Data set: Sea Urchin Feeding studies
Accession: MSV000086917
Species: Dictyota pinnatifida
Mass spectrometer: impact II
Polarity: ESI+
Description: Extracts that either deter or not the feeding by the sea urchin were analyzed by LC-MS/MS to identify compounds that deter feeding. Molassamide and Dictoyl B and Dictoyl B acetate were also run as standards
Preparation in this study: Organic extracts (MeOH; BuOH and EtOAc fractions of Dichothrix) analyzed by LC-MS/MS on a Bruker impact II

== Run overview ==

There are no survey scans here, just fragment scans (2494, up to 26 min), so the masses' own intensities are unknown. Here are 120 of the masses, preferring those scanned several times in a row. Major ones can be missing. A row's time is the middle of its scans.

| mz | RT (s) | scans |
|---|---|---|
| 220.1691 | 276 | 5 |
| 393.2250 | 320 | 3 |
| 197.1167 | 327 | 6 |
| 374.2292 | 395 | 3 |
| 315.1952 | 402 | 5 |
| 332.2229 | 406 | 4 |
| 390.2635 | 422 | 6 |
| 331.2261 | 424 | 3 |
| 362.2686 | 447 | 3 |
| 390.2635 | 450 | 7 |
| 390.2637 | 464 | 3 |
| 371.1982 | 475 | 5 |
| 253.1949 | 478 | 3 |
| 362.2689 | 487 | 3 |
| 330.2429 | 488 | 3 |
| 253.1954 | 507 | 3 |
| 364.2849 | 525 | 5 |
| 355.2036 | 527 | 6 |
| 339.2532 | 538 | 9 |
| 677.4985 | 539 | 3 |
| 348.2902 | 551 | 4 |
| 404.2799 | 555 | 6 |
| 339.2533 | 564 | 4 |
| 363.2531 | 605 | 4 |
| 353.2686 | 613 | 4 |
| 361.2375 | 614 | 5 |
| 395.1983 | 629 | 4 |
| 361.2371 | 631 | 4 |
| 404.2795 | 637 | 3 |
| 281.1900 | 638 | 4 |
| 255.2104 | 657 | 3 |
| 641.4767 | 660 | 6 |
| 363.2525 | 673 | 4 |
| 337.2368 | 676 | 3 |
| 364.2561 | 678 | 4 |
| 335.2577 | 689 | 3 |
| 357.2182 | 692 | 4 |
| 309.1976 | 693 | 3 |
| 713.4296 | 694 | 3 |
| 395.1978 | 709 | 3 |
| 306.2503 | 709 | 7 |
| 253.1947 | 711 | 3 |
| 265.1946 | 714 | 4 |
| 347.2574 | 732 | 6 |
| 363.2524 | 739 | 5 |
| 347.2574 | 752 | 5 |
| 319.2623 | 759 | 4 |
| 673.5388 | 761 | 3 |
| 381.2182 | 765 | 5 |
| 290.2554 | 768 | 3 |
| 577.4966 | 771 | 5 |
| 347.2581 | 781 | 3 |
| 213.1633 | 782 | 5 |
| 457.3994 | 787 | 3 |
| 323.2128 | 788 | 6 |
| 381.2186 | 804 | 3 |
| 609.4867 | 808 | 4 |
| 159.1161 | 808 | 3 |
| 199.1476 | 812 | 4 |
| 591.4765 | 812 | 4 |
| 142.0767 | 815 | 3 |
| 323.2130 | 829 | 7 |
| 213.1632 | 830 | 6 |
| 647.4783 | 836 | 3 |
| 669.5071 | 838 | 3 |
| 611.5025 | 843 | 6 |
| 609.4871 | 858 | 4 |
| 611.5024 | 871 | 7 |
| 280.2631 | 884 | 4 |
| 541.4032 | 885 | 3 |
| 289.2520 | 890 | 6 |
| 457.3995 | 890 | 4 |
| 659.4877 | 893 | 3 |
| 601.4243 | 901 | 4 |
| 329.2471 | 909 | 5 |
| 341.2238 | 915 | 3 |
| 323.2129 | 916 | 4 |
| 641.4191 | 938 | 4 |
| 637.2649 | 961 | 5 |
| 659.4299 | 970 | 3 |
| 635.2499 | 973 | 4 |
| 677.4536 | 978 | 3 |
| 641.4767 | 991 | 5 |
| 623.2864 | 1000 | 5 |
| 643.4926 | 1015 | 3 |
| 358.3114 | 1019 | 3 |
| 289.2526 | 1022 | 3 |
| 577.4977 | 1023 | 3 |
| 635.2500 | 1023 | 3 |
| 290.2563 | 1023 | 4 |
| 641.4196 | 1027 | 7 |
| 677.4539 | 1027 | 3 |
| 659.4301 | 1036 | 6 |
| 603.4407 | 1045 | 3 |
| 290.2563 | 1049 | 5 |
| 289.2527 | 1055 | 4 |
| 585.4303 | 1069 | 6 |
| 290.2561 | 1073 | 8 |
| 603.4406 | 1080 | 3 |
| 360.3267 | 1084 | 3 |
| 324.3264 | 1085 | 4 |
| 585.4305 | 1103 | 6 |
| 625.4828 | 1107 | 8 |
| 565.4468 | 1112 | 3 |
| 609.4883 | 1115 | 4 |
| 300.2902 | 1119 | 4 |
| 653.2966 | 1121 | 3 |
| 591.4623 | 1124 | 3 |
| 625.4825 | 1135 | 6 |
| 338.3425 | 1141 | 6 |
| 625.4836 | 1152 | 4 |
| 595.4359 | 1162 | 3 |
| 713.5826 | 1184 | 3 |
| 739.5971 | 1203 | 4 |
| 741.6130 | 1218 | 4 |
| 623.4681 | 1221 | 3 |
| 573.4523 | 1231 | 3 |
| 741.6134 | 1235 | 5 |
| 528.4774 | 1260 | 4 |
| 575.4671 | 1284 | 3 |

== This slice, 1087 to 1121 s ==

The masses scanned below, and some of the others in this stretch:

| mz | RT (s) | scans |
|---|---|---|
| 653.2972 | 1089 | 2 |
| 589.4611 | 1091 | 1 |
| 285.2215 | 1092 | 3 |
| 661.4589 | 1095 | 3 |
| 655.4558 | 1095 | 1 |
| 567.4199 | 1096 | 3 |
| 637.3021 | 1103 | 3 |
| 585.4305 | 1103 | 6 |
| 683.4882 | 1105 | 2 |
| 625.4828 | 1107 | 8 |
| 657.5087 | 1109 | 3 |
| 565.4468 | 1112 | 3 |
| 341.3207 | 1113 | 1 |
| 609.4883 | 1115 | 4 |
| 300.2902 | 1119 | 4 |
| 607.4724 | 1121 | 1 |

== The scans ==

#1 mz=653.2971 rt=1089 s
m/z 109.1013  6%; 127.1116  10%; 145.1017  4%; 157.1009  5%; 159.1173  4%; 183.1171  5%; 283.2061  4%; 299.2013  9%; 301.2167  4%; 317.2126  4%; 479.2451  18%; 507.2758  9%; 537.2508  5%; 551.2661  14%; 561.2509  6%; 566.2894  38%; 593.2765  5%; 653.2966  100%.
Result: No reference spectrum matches. No confident formula. Precursor loses C2H4O2 to 593.2765. Small ions: 109.1013 C8H13+.

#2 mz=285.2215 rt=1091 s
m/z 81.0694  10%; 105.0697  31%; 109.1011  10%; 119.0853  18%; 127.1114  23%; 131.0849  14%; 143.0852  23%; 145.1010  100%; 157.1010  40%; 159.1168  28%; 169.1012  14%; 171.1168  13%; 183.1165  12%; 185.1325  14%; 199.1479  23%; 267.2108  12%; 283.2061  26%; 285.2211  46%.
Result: Ion formula C20H29O+; adduct and structure open.
Annotated peaks:
81.0694: C6H9+
105.0697: C8H9+
109.1011: C8H13+
119.0853: C9H11+
267.2108: C20H27+ loss of H2O
285.2211: C20H29O+ precursor

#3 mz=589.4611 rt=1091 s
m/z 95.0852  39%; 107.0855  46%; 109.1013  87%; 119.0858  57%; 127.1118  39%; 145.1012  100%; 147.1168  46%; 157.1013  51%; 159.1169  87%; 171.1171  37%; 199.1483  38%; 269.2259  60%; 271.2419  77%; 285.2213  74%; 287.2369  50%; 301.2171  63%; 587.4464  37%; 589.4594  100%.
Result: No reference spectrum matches. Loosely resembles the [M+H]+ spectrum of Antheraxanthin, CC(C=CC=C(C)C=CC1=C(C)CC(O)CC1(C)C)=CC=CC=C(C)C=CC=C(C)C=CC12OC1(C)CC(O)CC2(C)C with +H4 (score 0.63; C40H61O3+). Tentative formulas, best first: C40H61O3+, score 0.89. Assuming C40H61O3+: assigned product ions: 287.2369 C20H31O+, 285.2213 C20H29O+, 271.2419 C20H31+, 269.2259 C20H29+, 119.0858 C9H11+, 109.1013 C8H13+, 107.0855 C8H11+, 95.0852 C7H11+.

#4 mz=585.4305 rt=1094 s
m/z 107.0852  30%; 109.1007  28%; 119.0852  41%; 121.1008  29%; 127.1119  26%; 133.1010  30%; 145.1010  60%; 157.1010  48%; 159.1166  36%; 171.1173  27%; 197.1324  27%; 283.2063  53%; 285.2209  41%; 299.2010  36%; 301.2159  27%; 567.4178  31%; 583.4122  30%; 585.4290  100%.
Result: Ion C40H57O3+, likely [M+H]+ of C40H56O3; structure open.
Annotated peaks:
107.0852: C8H11+
109.1007: C8H13+
119.0852: C9H11+
283.2063: C20H27O+
285.2209: C20H29O+
299.2010: C20H27O2+
301.2159: C20H29O2+
567.4178: C40H55O2+ loss of H2O
585.4290: C40H57O3+ precursor
Candidates for C40H56O3 [M+H]+, with the chance of each:
capsanthin, CC(C=CC=C(C)C=CC(=O)C1(C)CC(O)CC1(C)C)=CC=CC=C(C)C=CC=C(C)C=CC1=C(C)CC(O)CC1(C)C 0.15
Lutein 5,6-epoxide, CC(C=CC=C(C)C=CC1C(C)=CC(O)CC1(C)C)=CC=CC=C(C)C=CC=C(C)C=CC12OC1(C)CC(O)CC2(C)C 0.14
Flavoxanthin, CC(C=CC=C(C)C=CC1C(C)=CC(O)CC1(C)C)=CC=CC=C(C)C=CC=C(C)C1C=C2C(C)(C)CC(O)CC2(C)O1 0.04
none of these 0.67

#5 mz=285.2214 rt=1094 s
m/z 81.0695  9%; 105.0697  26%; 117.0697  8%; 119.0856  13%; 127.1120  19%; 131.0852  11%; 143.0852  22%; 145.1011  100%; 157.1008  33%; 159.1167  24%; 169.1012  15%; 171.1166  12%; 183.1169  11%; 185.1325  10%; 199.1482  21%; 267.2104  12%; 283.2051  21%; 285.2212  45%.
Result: Ion formula C20H29O+; adduct and structure open.
Annotated peaks:
81.0695: C6H9+
105.0697: C8H9+
117.0697: C9H9+
119.0856: C9H11+
267.2104: C20H27+ loss of H2O
285.2212: C20H29O+ precursor

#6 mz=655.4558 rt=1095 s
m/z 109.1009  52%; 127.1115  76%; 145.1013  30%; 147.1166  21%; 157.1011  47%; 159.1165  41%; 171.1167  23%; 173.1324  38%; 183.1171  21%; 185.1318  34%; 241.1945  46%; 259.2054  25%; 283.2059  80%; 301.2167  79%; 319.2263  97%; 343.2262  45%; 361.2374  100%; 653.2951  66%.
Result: Ion formula probably C40H63O7+.
Annotated peaks:
109.1009: C8H13+
241.1945: C18H25+
259.2054: C18H27O+
283.2059: C20H27O+
301.2167: C20H29O2+
319.2263: C20H31O3+
343.2262: C22H31O3+
361.2374: C22H33O4+

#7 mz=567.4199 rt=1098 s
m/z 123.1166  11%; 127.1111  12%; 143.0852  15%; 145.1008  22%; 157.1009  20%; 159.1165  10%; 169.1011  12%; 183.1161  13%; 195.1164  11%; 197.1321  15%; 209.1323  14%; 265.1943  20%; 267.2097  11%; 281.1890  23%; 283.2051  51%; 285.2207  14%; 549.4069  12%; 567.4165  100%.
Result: Ion formula probably C40H55O2+. Class: Prenol lipids.
Annotated peaks:
123.1166: C9H15+
195.1164: C15H15+
209.1323: C16H17+
265.1943: C20H25+
267.2097: C20H27+
281.1890: C20H25O+
283.2051: C20H27O+
285.2207: C20H29O+
549.4069: C40H53O+ loss of H2O
567.4165: C40H55O2+ precursor

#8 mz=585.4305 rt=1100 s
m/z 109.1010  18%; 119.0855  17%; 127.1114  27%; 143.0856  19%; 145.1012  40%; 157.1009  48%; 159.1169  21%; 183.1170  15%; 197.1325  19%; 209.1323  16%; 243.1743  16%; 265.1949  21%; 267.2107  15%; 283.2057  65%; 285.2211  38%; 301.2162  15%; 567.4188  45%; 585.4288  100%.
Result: Ion C40H57O3+, likely [M+H]+ of C40H56O3; structure open. Class: Prenol lipids.
Annotated peaks:
109.1010: C8H13+
119.0855: C9H11+
209.1323: C16H17+
243.1743: C17H23O+
265.1949: C20H25+
267.2107: C20H27+
283.2057: C20H27O+
285.2211: C20H29O+
301.2162: C20H29O2+
567.4188: C40H55O2+ loss of H2O
585.4288: C40H57O3+ precursor
Candidates for C40H56O3 [M+H]+, with the chance of each:
capsanthin, CC(C=CC=C(C)C=CC(=O)C1(C)CC(O)CC1(C)C)=CC=CC=C(C)C=CC=C(C)C=CC1=C(C)CC(O)CC1(C)C 0.15
Lutein 5,6-epoxide, CC(C=CC=C(C)C=CC1C(C)=CC(O)CC1(C)C)=CC=CC=C(C)C=CC=C(C)C=CC12OC1(C)CC(O)CC2(C)C 0.14
Flavoxanthin, CC(C=CC=C(C)C=CC1C(C)=CC(O)CC1(C)C)=CC=CC=C(C)C=CC=C(C)C1C=C2C(C)(C)CC(O)CC2(C)O1 0.04
none of these 0.67

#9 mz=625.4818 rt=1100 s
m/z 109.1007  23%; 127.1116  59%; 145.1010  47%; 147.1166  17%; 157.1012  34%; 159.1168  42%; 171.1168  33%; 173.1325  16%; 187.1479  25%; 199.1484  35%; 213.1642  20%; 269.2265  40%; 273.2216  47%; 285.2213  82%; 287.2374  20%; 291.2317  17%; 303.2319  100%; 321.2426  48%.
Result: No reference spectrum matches. Tentative formulas, best first: C40H65O5+, score 0.80. Assuming C40H65O5+: assigned ions: 321.2426 C20H33O3+, 303.2319 C20H31O2+, 291.2317 C19H31O2+, 287.2374 C20H31O+, 285.2213 C20H29O+, 273.2216 C19H29O+, 269.2265 C20H29+, 213.1642 C16H21+, 109.1007 C8H13+.

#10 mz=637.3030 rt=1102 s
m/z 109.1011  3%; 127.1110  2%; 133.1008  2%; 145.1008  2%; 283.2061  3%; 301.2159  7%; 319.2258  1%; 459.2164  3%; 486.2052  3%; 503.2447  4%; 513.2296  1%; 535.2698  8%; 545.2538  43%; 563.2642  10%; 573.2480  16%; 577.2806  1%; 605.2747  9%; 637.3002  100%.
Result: Ion C37H41N4O6+, likely [M+H]+ of C37H40N4O6; structure open. Class: Tetrapyrroles and derivatives.
Annotated peaks:
109.1011: C8H13+
283.2061: C20H27O+
301.2159: C20H29O2+
486.2052: C33H28NO3+
535.2698: C33H35N4O3+
545.2538: C34H33N4O3+ loss of C3H8O3
563.2642: C34H35N4O4+ loss of C3H6O2
573.2480: C35H33N4O4+
605.2747: C36H37N4O5+ loss of CH4O
637.3002: C37H41N4O6+ precursor
Candidates for C37H40N4O6 [M+H]+, with the chance of each:
C=Cc1c(C)c2cc3nc(c(CC(=O)OC)c4nc(cc5[nH]c(cc1[nH]2)c(C)c5CC)C(C)=C4C(=O)OC)C(=CCC(=O)OC)C3C 0.26
C=Cc1c(C)c2cc3nc(c(CCC(=O)OC)c4nc(cc5[nH]c(cc1[nH]2)c(C)c5CC)C(C)=C4C(=O)OC)C(CCC(=O)O)=C3C 0.03
none of these 0.71

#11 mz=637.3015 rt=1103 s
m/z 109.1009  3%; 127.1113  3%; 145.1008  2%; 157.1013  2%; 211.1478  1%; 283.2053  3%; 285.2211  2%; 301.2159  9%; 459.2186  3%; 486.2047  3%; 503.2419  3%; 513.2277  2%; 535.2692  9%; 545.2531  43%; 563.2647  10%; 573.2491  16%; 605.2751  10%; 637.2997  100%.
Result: Ion C37H41N4O6+, likely [M+H]+ of C37H40N4O6; structure open. Class: Tetrapyrroles and derivatives.
Annotated peaks:
109.1009: C8H13+
283.2053: C20H27O+
285.2211: C20H29O+
301.2159: C20H29O2+
486.2047: C33H28NO3+
535.2692: C33H35N4O3+
545.2531: C34H33N4O3+ loss of C3H8O3
563.2647: C34H35N4O4+ loss of C3H6O2
573.2491: C35H33N4O4+
605.2751: C36H37N4O5+ loss of CH4O
637.2997: C37H41N4O6+ precursor
Candidates for C37H40N4O6 [M+H]+, with the chance of each:
C=Cc1c(C)c2cc3nc(c(CC(=O)OC)c4nc(cc5[nH]c(cc1[nH]2)c(C)c5CC)C(C)=C4C(=O)OC)C(=CCC(=O)OC)C3C 0.26
C=Cc1c(C)c2cc3nc(c(CCC(=O)OC)c4nc(cc5[nH]c(cc1[nH]2)c(C)c5CC)C(C)=C4C(=O)OC)C(CCC(=O)O)=C3C 0.03
none of these 0.71

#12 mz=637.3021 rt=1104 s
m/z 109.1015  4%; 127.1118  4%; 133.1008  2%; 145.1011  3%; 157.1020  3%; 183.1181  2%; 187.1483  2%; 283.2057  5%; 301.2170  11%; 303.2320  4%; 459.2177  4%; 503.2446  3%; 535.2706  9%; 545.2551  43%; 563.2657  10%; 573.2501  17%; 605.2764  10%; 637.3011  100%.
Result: Ion C37H41N4O6+, likely [M+H]+ of C37H40N4O6; structure open. Class: Tetrapyrroles and derivatives.
Annotated peaks:
109.1015: C8H13+
283.2057: C20H27O+
303.2320: C20H31O2+
459.2177: C30H27N4O+
545.2551: C34H33N4O3+ loss of C3H8O3
563.2657: C34H35N4O4+ loss of C3H6O2
573.2501: C35H33N4O4+
605.2764: C36H37N4O5+ loss of CH4O
637.3011: C37H41N4O6+ precursor
Candidates for C37H40N4O6 [M+H]+, with the chance of each:
C=Cc1c(C)c2cc3nc(c(CC(=O)OC)c4[nH]c(cc5nc(cc1[nH]2)C(C)=C5CC)c(C)c4C(=O)OC)C(CCC(=O)OC)=C3C (in silico) 0.08
C=Cc1cc2cc3[nH]c(cc4nc(cc5nc(cc1[nH]2)C(C)=C5CCC(=O)OC)C(CCC(=O)OC)=C4C)c(C)c3CCC(=O)OC 0.03
none of these 0.89

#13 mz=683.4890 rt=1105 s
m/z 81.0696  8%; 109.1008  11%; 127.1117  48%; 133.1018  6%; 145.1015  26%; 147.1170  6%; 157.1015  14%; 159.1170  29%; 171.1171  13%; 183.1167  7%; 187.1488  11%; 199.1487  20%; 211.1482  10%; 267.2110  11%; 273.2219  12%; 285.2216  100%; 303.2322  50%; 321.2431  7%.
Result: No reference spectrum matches. No confident formula. Small ions: 109.1008 C8H13+, 81.0696 C6H9+.

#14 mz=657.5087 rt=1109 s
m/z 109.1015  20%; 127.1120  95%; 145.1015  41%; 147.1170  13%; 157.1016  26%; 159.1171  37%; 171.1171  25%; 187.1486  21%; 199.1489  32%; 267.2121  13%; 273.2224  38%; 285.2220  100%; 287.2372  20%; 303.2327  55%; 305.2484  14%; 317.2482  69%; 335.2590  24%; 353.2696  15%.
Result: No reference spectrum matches. No confident formula. Small ions: 109.1015 C8H13+.

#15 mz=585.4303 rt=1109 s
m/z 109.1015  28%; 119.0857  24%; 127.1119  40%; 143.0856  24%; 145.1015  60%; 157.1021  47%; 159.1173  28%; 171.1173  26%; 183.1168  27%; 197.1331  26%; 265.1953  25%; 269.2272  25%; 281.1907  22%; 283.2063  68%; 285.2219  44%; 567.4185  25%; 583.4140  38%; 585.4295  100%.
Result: Ion C40H57O3+, likely [M+H]+ of C40H56O3; structure open.
Annotated peaks:
109.1015: C8H13+
119.0857: C9H11+
265.1953: C20H25+
283.2063: C20H27O+
285.2219: C20H29O+
567.4185: C40H55O2+ loss of H2O
585.4295: C40H57O3+ precursor
Candidates for C40H56O3 [M+H]+, with the chance of each:
capsanthin, CC(C=CC=C(C)C=CC(=O)C1(C)CC(O)CC1(C)C)=CC=CC=C(C)C=CC=C(C)C=CC1=C(C)CC(O)CC1(C)C 0.15
Lutein 5,6-epoxide, CC(C=CC=C(C)C=CC1C(C)=CC(O)CC1(C)C)=CC=CC=C(C)C=CC=C(C)C=CC12OC1(C)CC(O)CC2(C)C 0.14
Flavoxanthin, CC(C=CC=C(C)C=CC1C(C)=CC(O)CC1(C)C)=CC=CC=C(C)C=CC=C(C)C1C=C2C(C)(C)CC(O)CC2(C)O1 0.04
none of these 0.67

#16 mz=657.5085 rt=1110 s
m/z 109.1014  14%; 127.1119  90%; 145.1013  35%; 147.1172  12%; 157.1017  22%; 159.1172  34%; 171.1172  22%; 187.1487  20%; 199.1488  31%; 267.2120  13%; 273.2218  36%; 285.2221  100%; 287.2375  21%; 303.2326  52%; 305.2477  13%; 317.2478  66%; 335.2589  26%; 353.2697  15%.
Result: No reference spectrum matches. No confident formula. Small ions: 109.1014 C8H13+.

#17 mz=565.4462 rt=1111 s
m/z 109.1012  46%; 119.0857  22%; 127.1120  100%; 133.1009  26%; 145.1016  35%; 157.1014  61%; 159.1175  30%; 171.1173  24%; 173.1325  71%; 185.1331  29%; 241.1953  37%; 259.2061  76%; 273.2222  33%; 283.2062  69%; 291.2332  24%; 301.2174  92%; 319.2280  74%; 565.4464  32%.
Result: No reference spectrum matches. No confident formula. Small ions: 119.0857 C9H11+, 109.1012 C8H13+.

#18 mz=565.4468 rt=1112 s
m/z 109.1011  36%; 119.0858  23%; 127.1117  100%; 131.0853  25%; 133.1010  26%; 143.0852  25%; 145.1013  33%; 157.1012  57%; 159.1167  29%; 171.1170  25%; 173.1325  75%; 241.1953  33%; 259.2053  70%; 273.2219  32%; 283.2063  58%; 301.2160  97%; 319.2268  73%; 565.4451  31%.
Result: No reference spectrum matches. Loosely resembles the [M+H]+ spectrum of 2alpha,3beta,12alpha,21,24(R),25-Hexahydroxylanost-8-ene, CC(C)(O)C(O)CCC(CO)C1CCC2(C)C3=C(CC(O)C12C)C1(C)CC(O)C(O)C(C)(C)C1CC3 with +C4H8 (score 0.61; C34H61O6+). Tentative formulas, best first: C34H61O6+, score 0.61. Top candidate: [M+H]+ of C34H60O6. Assuming C34H61O6+: peaks explained: 319.2268 C20H31O3+, 301.2160 C20H29O2+, 283.2063 C20H27O+, 273.2219 C19H29O+, 259.2053 C18H27O+, 241.1953 C18H25+, 119.0858 C9H11+, 109.1011 C8H13+.

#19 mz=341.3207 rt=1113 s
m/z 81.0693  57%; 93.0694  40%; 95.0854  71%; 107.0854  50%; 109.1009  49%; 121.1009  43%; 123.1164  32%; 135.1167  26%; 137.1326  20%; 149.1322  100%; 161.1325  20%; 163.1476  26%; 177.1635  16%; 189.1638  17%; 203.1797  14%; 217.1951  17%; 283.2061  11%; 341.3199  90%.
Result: Ion formula C25H41+; adduct and structure open.
Annotated peaks:
81.0693: C6H9+
93.0694: C7H9+
95.0854: C7H11+
107.0854: C8H11+
109.1009: C8H13+
123.1164: C9H15+
135.1167: C10H15+
137.1326: C10H17+
149.1322: C11H17+
161.1325: C12H17+
163.1476: C12H19+
177.1635: C13H21+
189.1638: C14H21+
203.1797: C15H23+
217.1951: C16H25+
341.3199: C25H41+ precursor

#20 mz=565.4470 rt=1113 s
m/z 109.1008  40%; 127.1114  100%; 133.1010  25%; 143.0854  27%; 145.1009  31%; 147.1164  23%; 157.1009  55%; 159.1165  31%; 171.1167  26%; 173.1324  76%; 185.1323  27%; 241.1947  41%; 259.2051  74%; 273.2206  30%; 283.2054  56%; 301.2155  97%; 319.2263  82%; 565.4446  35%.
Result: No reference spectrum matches. Tentative formulas, best first: C34H61O6+, score 0.59. Top candidate: [M+H]+ of C34H60O6. Assuming C34H61O6+: fragment formulas: 319.2263 C20H31O3+, 301.2155 C20H29O2+, 283.2054 C20H27O+, 273.2206 C19H29O+, 259.2051 C18H27O+, 241.1947 C18H25+, 109.1008 C8H13+.

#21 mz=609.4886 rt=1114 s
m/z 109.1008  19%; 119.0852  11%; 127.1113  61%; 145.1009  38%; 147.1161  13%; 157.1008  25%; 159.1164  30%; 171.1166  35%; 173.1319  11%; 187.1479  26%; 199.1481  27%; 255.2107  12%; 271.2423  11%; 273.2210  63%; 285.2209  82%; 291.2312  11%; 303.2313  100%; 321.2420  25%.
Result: Ion formula C40H65O4+; adduct and structure open. Class: Prenol lipids.
Annotated peaks:
109.1008: C8H13+
119.0852: C9H11+
255.2107: C19H27+
271.2423: C20H31+
273.2210: C19H29O+
285.2209: C20H29O+
291.2312: C19H31O2+
303.2313: C20H31O2+
321.2420: C20H33O3+

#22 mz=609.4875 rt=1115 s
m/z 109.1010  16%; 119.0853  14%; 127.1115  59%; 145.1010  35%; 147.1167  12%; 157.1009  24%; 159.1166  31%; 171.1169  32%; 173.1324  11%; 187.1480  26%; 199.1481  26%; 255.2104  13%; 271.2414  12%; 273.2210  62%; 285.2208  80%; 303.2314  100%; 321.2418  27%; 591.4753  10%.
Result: Ion formula C40H65O4+; adduct and structure open. Class: Prenol lipids.
Annotated peaks:
109.1010: C8H13+
119.0853: C9H11+
255.2104: C19H27+
271.2414: C20H31+
273.2210: C19H29O+
285.2208: C20H29O+
303.2314: C20H31O2+
321.2418: C20H33O3+
591.4753: C40H63O3+ loss of H2O

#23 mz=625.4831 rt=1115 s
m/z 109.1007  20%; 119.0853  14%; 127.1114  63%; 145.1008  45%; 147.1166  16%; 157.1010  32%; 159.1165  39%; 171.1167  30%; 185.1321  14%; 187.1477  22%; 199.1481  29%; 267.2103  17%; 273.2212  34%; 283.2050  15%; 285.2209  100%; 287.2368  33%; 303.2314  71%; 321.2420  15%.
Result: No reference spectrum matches. Tentative formulas, best first: C40H65O5+, score 0.51. Assuming C40H65O5+: fragment formulas: 321.2420 C20H33O3+, 303.2314 C20H31O2+, 287.2368 C20H31O+, 285.2209 C20H29O+, 283.2050 C20H27O+, 273.2212 C19H29O+, 267.2103 C20H27+, 119.0853 C9H11+, 109.1007 C8H13+.

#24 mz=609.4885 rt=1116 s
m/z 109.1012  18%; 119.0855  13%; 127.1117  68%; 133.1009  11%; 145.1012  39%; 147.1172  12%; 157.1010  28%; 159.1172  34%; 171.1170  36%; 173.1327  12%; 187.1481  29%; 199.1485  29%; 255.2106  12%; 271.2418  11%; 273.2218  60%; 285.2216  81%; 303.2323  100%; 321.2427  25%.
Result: Ion formula C40H65O4+; adduct and structure open. Class: Prenol lipids.
Annotated peaks:
109.1012: C8H13+
119.0855: C9H11+
255.2106: C19H27+
271.2418: C20H31+
273.2218: C19H29O+
285.2216: C20H29O+
303.2323: C20H31O2+
321.2427: C20H33O3+

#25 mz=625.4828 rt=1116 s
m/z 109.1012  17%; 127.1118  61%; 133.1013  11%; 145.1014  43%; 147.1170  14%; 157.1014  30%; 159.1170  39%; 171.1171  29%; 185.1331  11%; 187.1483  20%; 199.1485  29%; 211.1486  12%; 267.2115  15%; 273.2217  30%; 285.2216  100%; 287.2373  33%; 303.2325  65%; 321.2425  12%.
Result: Ion formula probably C40H65O5+. Another ion of the same compound would help confirm this.
Annotated peaks:
109.1012: C8H13+
273.2217: C19H29O+
285.2216: C20H29O+
287.2373: C20H31O+
303.2325: C20H31O2+
321.2425: C20H33O3+

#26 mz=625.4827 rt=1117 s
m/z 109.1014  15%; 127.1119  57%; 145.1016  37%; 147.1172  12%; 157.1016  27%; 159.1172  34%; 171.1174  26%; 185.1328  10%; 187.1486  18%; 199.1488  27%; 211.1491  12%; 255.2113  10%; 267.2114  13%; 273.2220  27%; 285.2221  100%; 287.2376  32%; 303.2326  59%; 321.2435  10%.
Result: Ion formula probably C40H65O5+. Another ion of the same compound would help confirm this.
Annotated peaks:
109.1014: C8H13+
255.2113: C19H27+
267.2114: C20H27+
287.2376: C20H31O+

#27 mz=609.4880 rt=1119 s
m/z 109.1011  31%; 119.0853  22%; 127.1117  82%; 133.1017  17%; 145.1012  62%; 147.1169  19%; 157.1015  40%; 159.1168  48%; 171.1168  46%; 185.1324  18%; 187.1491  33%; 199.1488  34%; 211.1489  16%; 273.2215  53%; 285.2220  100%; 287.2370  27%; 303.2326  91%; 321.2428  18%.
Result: Ion formula C40H65O4+; adduct and structure open. Class: Prenol lipids.
Annotated peaks:
109.1011: C8H13+
119.0853: C9H11+
273.2215: C19H29O+
285.2220: C20H29O+
287.2370: C20H31O+
303.2326: C20H31O2+
321.2428: C20H33O3+

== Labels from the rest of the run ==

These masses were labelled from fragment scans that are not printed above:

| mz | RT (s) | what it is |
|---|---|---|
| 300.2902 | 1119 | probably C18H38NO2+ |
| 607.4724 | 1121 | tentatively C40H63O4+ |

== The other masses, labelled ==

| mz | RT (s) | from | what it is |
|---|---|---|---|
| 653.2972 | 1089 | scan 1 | unknown |
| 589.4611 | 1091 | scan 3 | unknown |
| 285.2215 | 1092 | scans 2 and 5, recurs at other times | C20H29O+ (perhaps background, or a peak's tail) |
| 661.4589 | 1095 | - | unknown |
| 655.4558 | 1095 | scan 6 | tentatively C40H63O7+ |
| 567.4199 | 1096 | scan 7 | tentatively C40H55O2+ |
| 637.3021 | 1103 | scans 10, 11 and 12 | probably C37H40N4O6 [M+H]+ |
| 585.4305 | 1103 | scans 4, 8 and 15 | probably C40H56O3 [M+H]+ |
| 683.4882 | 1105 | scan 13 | unknown |
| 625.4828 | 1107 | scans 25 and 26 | tentatively C40H65O5+ |
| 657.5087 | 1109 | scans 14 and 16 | unknown |
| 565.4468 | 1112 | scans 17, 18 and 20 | unknown |
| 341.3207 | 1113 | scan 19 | C25H41+ |
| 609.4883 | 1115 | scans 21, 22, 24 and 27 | C40H65O4+ |